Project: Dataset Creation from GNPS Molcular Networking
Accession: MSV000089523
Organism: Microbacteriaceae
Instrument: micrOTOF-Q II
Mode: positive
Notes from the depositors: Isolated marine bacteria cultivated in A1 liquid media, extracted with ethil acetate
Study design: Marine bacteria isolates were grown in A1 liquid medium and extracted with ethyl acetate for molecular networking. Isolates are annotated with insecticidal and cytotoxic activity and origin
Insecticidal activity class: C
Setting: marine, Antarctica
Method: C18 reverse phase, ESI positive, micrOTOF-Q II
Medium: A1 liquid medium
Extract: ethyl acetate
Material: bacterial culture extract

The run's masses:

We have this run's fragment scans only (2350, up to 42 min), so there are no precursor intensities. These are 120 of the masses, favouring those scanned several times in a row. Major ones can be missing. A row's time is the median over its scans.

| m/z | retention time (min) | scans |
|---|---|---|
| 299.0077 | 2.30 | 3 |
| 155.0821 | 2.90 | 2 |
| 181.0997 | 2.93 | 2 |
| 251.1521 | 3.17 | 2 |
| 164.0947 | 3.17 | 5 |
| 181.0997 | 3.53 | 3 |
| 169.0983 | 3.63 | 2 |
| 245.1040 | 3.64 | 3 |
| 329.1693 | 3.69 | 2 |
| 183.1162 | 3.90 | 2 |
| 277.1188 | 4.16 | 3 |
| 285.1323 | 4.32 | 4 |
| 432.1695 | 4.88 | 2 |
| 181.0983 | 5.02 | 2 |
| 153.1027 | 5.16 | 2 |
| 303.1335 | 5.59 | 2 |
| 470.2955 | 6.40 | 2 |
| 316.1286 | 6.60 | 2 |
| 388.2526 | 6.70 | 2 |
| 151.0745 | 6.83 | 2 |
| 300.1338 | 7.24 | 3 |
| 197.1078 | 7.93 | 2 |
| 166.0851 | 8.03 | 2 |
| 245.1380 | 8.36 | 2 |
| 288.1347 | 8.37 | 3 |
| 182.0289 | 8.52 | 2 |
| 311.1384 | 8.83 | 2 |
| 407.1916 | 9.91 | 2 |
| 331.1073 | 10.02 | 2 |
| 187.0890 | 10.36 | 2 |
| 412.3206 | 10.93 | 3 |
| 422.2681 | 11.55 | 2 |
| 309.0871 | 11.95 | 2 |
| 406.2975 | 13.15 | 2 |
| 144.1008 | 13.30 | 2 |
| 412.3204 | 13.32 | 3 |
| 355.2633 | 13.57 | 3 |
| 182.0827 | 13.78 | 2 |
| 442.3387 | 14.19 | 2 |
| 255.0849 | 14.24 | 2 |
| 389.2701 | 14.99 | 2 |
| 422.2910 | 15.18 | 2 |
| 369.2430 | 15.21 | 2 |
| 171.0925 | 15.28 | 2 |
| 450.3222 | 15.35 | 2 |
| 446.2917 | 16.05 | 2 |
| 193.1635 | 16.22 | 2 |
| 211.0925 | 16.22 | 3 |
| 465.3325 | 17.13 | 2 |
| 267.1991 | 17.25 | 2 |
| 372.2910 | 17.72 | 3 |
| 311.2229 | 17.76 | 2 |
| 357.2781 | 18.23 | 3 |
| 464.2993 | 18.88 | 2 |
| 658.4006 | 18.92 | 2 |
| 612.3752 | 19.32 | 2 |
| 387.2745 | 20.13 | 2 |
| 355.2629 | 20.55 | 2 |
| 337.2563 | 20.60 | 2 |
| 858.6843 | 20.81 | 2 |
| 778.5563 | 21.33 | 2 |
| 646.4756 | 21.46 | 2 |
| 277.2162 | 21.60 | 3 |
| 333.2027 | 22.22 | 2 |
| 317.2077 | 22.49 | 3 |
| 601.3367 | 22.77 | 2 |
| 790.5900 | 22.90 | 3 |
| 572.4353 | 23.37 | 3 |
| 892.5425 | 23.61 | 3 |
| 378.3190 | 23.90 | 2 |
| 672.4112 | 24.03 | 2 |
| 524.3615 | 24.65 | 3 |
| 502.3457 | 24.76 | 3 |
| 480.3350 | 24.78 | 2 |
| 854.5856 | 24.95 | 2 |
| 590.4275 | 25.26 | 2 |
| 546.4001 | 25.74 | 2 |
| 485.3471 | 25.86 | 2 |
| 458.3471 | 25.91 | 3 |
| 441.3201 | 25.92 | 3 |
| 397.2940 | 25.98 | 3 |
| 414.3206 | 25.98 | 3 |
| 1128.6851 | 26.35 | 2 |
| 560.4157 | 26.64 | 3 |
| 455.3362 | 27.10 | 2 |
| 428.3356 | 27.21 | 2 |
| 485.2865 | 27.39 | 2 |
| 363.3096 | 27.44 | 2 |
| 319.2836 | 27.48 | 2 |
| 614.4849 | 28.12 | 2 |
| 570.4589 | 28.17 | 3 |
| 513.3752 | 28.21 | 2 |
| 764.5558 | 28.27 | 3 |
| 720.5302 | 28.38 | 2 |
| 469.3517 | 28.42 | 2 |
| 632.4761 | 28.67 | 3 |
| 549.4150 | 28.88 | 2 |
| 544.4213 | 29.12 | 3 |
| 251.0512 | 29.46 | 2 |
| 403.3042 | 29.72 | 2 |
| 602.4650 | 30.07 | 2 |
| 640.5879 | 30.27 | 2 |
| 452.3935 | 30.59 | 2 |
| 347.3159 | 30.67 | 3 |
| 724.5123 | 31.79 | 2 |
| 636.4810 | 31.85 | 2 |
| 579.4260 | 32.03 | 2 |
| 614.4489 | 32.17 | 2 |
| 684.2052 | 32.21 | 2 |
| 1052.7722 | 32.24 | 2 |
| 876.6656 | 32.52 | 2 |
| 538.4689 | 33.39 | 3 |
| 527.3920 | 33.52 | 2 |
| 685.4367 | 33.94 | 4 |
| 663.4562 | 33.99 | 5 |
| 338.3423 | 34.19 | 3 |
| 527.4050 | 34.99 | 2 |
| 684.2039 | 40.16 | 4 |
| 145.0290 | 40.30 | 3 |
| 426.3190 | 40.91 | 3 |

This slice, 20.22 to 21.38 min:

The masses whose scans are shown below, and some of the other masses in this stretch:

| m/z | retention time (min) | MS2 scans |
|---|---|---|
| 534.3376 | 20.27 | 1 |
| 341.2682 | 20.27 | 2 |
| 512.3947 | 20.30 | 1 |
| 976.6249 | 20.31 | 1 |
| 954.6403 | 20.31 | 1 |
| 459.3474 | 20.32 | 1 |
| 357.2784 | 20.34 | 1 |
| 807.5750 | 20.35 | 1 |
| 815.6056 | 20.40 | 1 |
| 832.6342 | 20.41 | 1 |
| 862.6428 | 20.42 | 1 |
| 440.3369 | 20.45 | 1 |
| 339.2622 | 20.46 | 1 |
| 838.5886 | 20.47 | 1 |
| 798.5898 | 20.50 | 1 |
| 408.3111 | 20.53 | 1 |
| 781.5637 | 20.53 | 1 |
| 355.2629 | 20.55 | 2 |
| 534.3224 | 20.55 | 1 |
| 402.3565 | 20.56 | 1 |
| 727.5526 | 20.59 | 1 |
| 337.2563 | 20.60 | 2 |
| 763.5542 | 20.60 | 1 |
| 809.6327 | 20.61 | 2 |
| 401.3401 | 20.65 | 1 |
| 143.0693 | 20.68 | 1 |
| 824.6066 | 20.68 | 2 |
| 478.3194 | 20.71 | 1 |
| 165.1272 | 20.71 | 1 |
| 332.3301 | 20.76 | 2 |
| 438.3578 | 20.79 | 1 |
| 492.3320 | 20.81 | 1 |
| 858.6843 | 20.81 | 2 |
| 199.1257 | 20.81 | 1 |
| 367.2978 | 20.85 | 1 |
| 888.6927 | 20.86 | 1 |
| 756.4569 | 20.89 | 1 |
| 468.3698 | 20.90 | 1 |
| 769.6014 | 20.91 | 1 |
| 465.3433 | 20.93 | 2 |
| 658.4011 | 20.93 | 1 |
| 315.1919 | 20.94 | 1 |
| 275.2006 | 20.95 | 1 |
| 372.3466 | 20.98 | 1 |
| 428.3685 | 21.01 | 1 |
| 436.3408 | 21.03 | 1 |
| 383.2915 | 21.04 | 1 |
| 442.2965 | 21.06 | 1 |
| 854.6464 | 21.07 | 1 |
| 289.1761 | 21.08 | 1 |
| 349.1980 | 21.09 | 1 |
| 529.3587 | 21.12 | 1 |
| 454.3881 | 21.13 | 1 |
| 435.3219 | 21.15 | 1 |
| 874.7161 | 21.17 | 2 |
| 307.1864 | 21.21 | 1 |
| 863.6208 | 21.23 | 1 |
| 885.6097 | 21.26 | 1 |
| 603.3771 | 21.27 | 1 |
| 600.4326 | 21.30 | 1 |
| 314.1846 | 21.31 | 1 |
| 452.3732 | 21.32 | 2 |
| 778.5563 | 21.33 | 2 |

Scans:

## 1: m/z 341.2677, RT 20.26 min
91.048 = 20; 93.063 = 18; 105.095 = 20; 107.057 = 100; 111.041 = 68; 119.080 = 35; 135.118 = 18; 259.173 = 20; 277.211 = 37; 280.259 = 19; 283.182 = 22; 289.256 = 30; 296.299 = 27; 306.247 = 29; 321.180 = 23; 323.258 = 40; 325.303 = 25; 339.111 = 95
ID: Low-mass fragments fit 119.080 C4H11N2O2+.

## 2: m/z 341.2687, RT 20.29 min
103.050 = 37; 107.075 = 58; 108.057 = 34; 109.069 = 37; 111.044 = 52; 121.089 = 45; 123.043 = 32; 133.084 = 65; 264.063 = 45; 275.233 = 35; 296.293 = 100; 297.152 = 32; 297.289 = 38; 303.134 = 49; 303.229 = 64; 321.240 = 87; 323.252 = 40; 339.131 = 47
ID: Low-mass fragments fit 111.044 C6H7O2+, 103.050 C3H7N2O2+.

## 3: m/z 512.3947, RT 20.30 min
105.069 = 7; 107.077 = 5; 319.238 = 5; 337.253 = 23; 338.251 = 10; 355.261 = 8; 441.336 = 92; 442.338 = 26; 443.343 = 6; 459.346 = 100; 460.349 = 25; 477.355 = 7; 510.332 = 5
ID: Ion formula C29H54NO6+; adduct and structure open. Confidence 0.95. Class: Steroids and steroid derivatives.

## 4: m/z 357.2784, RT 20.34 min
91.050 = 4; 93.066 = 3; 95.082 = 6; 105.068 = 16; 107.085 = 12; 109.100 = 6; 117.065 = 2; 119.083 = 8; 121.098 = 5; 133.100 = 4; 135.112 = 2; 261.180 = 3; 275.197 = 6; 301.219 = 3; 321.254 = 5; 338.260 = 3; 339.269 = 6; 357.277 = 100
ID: Mass differences fit 2 H2O to 321.254. Ion formula probably C24H37O2+. Another ion of the same compound would help confirm this.

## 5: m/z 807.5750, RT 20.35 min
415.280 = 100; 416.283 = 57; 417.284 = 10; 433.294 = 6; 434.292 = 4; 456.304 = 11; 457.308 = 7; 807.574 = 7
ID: Ion formula C48H80NaO8+; adduct and structure open. Confidence 0.97. Class: Steroids and steroid derivatives.

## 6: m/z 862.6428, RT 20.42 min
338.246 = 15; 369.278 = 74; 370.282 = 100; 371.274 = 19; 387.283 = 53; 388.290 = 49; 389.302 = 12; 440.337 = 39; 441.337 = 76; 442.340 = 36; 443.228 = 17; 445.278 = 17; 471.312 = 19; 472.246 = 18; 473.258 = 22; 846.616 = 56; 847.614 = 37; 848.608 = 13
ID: Ion formula probably C50H88NO10+. Another ion of the same compound would help confirm this. Confidence 0.76.

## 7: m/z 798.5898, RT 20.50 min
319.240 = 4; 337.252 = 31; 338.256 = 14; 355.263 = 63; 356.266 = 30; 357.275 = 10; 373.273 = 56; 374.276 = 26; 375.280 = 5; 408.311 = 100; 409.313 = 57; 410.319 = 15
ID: Ion formula C48H80NO8+; adduct and structure open. Another ion of the same compound would help confirm this. Confidence 0.96.

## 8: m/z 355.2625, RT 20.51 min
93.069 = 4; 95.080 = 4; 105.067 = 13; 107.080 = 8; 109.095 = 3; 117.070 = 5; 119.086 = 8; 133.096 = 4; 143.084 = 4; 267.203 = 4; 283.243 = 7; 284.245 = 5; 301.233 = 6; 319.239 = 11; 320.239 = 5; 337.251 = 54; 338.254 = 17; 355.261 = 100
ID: Mass differences fit H2O to 337.251, 2 H2O to 319.239. Ion formula probably C24H35O2+. Possibly formed in the source. Confidence 0.89.

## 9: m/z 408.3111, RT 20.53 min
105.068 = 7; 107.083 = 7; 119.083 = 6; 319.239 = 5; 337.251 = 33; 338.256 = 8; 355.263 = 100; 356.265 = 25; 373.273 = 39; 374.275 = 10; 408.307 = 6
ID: Mass differences fit H2O + NH3 to 373.273. Tentatively 3a,7k-chenodeoxy-cholic-acid, CC(CCC(=O)O)C1CCC2C3C(=O)CC4CC(O)CCC4(C)C3CCC12C (C24H38O4, [M+NH4]+). Confidence 0.56. Class: Steroids and steroid derivatives. A better scan would help confirm this.
Possible structures for C24H38O4 [M+NH4]+ (probability):
3a,7k-chenodeoxy-cholic-acid, CC(CCC(=O)O)C1CCC2C3C(=O)CC4CC(O)CCC4(C)C3CCC12C, p=0.56
12alpha-hydroxy-3-oxo-5beta-cholan-24-oate, CC(CCC(=O)O)C1CCC2C3CCC4CC(=O)CCC4(C)C3CC(O)C12C, p=0.16
CC(CCC(=O)O)C1CCC2C3CC(=O)C4CC(O)CCC4(C)C3CCC12C, p=0.04
none of these, p=0.24

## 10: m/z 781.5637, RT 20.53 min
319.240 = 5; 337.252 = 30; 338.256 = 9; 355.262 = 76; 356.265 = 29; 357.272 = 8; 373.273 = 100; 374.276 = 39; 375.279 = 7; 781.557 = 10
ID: Comes out with scan 9, and together they fit one molecule, C24H38O4, as [M+NH4]+ there and [2M+H]+ here. So this ion is probably C48H77O8+.

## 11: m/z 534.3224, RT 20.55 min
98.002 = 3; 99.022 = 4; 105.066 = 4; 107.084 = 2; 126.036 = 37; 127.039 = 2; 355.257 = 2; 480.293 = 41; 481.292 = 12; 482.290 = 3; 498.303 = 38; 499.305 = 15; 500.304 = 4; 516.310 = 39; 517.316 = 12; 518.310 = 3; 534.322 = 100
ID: Mass differences fit H2O to 516.310. Ion formula probably C30H48NO5S+. Confidence 0.58.
Possible structures for C30H47NO5S [M+H]+ (probability):
Cc1ncsc1CCOC(=O)CCC(C)C1CCC2C3C(O)CC4CC(O)CCC4(C)C3CC(O)C12C (in silico), p=0.15
none of these, p=0.85

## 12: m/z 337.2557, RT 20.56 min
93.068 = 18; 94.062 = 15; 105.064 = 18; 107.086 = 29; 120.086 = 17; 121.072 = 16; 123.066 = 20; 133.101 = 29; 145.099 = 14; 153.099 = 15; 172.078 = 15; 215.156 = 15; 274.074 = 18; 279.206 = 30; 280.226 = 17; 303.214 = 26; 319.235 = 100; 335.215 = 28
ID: Low-mass fragments fit 133.101 C10H13+, 107.086 C8H11+.

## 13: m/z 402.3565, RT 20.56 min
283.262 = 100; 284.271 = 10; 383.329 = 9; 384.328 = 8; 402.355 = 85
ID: Tentatively 2-hexadecanoyloxyethyl-bis(2-hydroxyethyl)-methylazanium, CCCCCCCCCCCCCCCC(=O)OCC[N+](C)(CCO)CCO or a related isomer (C23H48NO4, [M]+). A better scan would help confirm this. Confidence 0.56.

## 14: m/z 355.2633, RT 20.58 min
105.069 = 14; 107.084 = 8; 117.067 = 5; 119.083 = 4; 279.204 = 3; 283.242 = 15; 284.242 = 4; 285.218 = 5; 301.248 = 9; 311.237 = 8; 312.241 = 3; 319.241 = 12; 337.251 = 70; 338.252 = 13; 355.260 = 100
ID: Appears at about the same time as scan 9, and the two masses fit one molecule, C24H38O4, as [M+NH4]+ there and [M+H-2H2O]+ here. The ion is then C24H35O2+.

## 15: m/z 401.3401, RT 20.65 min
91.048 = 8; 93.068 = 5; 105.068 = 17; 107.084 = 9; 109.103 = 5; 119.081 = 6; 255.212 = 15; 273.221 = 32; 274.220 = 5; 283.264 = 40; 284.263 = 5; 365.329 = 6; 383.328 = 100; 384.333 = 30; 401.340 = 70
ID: Mass differences fit H2O to 383.328. Low-mass fragments fit 119.081 C4H11N2O2+, 107.084 C8H11+.

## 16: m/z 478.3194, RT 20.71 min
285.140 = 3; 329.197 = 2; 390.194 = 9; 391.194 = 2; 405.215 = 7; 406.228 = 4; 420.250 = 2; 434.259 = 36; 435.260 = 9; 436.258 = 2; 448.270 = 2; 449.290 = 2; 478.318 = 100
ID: Ion formula probably C33H40N3+. A better scan would help confirm this. Confidence 0.71.
Possible structures (probability):
CCN=C1C=CC(=C(c2ccc(N(CC)CC)cc2)c2ccc(N(CC)CC)cc2)c2ccccc21 as [M+H]+, p=0.35
cascade blue, CCNc1cc(C(=C2C=CC(=[N+](CC)CC)C=C2)c2ccc(N(CC)CC)cc2)cc2ccccc12 as [M]+, p=0.03
CCN=C1C=C(c2ccc(N(CC)CC)cc2)C(=Cc2ccc(N(CC)CC)cc2)c2ccccc21 as [M+H]+, p=0.03
none of these, p=0.59

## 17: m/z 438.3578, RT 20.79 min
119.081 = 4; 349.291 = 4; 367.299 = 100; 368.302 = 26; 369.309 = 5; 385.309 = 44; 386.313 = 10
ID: Candidate ion formulas, none certain: C26H48NO4+, score 0.39.

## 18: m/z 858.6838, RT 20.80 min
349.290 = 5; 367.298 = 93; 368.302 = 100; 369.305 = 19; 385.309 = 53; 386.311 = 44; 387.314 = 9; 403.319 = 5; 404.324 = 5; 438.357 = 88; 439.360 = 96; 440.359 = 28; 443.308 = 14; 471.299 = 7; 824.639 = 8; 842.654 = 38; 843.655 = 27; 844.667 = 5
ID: Ion formula probably C52H92NO8+. Another ion of the same compound would help confirm this.

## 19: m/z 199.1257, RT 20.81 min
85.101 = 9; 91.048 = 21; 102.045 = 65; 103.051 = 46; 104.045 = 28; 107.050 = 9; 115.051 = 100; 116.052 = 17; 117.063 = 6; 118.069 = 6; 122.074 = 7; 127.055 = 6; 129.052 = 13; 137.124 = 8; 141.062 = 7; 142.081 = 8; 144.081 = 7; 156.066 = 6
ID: Low-mass fragments fit 85.101 C6H13+.

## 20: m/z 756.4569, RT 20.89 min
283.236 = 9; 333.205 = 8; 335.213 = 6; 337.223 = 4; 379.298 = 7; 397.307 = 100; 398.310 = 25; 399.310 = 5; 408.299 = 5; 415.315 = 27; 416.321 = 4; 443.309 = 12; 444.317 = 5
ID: Likely formula C39H62O13 ([M+NH4]+, ion C39H66NO13+). A better scan would help confirm this. Confidence 0.73.
Possible structures for C39H62O13 [M+NH4]+ (probability):
Melongoside F, CC1CCC2(OC1)OC1CC3C4CC=C5CC(OC6OC(CO)C(O)C(O)C6OC6OC(CO)C(O)C(O)C6O)CCC5(C)C4CCC3(C)C1C2C, p=0.21
Funkioside C, CC1CCC2(OC1)OC1CC3C4CC=C5CC(OC6OC(CO)C(OC7OC(CO)C(O)C(O)C7O)C(O)C6O)CCC5(C)C4CCC3(C)C1C2C, p=0.13
CC1CCC2(OC1)OC1CC3C4CC=C5CC(OC6OC(CO)C(O)C(OC7OC(CO)C(O)C(O)C7O)C6O)CCC5(C)C4CCC3(C)C1C2C, p=0.08
none of these, p=0.58

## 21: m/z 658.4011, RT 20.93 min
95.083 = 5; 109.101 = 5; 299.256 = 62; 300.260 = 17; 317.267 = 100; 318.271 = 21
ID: Ion formula probably C30H60NO14+.

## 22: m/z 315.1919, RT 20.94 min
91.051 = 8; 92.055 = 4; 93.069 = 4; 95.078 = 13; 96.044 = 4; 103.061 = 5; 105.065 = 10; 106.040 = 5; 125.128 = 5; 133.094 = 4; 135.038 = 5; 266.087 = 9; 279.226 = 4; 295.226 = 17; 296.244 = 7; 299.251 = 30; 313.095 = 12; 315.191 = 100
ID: Low-mass fragments fit 105.065 C3H9N2O2+, 96.044 C5H6NO+, 93.069 C7H9+.

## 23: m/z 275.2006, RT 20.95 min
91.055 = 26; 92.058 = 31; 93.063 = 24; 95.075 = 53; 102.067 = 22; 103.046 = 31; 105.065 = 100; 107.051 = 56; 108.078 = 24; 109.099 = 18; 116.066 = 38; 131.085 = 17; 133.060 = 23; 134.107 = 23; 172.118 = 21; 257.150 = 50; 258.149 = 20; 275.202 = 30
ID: Low-mass fragments fit 131.085 C10H11+.

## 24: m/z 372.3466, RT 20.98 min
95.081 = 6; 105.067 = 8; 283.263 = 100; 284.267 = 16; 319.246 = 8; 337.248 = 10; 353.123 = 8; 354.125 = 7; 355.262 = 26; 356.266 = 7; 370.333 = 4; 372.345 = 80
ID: Ion formula probably C22H46NO3+. Confidence 0.59.

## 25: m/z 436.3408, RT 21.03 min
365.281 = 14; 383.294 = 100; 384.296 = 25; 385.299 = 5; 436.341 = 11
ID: Likely formula C26H42O4 ([M+NH4]+, ion C26H46NO4+). Confidence 0.72.

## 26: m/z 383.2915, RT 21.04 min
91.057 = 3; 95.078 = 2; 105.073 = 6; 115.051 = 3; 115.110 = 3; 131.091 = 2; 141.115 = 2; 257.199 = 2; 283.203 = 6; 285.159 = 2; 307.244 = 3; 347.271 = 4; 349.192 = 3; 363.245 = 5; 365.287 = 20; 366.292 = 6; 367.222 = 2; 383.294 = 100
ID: Not annotated.

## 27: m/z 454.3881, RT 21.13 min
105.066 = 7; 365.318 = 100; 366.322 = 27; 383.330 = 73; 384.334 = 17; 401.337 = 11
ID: Candidate ion formulas, none certain: C27H52NO4+, score 0.37.

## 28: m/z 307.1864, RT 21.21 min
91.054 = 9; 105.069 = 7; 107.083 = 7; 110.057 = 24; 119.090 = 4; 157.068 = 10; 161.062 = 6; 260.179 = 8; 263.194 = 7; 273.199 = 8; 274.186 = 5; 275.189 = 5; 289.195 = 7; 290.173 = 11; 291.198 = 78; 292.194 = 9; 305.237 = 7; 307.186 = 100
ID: Low-mass fragments fit 105.069 C8H9+, 91.054 C7H7+.

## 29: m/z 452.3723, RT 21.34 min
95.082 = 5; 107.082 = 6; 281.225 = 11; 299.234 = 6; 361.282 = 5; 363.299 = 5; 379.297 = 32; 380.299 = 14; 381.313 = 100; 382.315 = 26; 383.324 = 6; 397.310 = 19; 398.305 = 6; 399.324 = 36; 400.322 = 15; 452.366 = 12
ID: Ion formula probably C27H50NO4+. A better scan would help confirm this. Confidence 0.82.

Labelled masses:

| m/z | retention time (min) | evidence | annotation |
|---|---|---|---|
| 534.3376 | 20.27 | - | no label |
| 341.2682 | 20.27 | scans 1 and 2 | no label |
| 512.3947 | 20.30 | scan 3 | C29H54NO6+ |
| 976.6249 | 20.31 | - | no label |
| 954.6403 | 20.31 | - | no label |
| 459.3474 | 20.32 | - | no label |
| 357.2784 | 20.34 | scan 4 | tentatively C24H37O2+ |
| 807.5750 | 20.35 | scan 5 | C48H80NaO8+ |
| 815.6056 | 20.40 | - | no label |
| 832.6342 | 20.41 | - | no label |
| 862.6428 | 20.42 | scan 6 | tentatively C50H88NO10+ |
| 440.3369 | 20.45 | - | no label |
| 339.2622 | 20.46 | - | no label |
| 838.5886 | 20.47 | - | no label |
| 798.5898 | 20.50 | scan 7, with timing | probably [2M+NH4]+ of the molecule that gives 408.3111 (tentatively 3a,7k-chenodeoxy-cholic-acid) |
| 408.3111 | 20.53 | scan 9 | tentatively 3a,7k-chenodeoxy-cholic-acid, C24H38O4 [M+NH4]+ |
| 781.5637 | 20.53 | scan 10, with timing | probably [2M+H]+ of the molecule that gives 408.3111 (tentatively 3a,7k-chenodeoxy-cholic-acid) |
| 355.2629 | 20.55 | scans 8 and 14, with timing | probably [M+H-2H2O]+ of the molecule that gives 408.3111 (tentatively 3a,7k-chenodeoxy-cholic-acid) |
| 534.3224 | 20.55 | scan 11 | tentatively C30H48NO5S+ |
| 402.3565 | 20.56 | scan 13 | tentatively 2-hexadecanoyloxyethyl-bis(2-hydroxyethyl)-methylazanium or an isomer, C23H48NO4 [M]+, usually a lab contaminant |
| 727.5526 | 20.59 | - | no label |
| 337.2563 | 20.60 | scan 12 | no label |
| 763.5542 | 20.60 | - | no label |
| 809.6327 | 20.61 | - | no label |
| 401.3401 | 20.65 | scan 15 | no label |
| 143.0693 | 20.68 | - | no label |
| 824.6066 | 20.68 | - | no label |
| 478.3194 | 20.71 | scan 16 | tentatively C33H40N3+ |
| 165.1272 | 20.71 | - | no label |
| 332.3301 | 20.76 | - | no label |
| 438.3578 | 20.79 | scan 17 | no label |
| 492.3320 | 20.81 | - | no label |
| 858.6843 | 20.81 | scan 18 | tentatively C52H92NO8+ |
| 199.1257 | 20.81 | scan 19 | no label |
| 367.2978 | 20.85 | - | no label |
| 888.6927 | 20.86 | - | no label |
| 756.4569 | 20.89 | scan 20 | probably C39H62O13 [M+NH4]+ |
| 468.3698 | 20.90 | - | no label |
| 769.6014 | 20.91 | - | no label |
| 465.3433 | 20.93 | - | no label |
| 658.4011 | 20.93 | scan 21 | tentatively C30H60NO14+ |
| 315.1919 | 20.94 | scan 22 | no label |
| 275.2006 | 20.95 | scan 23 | no label |
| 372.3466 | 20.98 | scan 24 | tentatively C22H46NO3+ |
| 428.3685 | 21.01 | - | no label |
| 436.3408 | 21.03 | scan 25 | probably C26H42O4 [M+NH4]+ |
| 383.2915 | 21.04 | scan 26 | no label |
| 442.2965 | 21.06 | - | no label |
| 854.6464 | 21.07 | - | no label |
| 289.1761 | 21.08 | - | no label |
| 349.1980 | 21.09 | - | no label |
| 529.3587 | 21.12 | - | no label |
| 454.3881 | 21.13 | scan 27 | no label |
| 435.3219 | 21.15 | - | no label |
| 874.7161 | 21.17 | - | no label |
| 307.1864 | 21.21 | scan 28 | no label |
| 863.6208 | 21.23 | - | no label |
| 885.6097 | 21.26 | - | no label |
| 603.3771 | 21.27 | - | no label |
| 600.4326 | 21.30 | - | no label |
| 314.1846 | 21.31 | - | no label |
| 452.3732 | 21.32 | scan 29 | tentatively C27H50NO4+ |
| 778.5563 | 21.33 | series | probably a PEG-type polymer or detergent, in a series 44.026 Da apart in neutral mass |

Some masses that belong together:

- At 20.53 min, 4 masses probably come from one molecule, tentatively 3a,7k-chenodeoxy-cholic-acid (C24H38O4): 408.3111 [M+NH4]+, 355.2629 [M+H-2H2O]+, 781.5637 [2M+H]+ and 798.5898 [2M+NH4]+.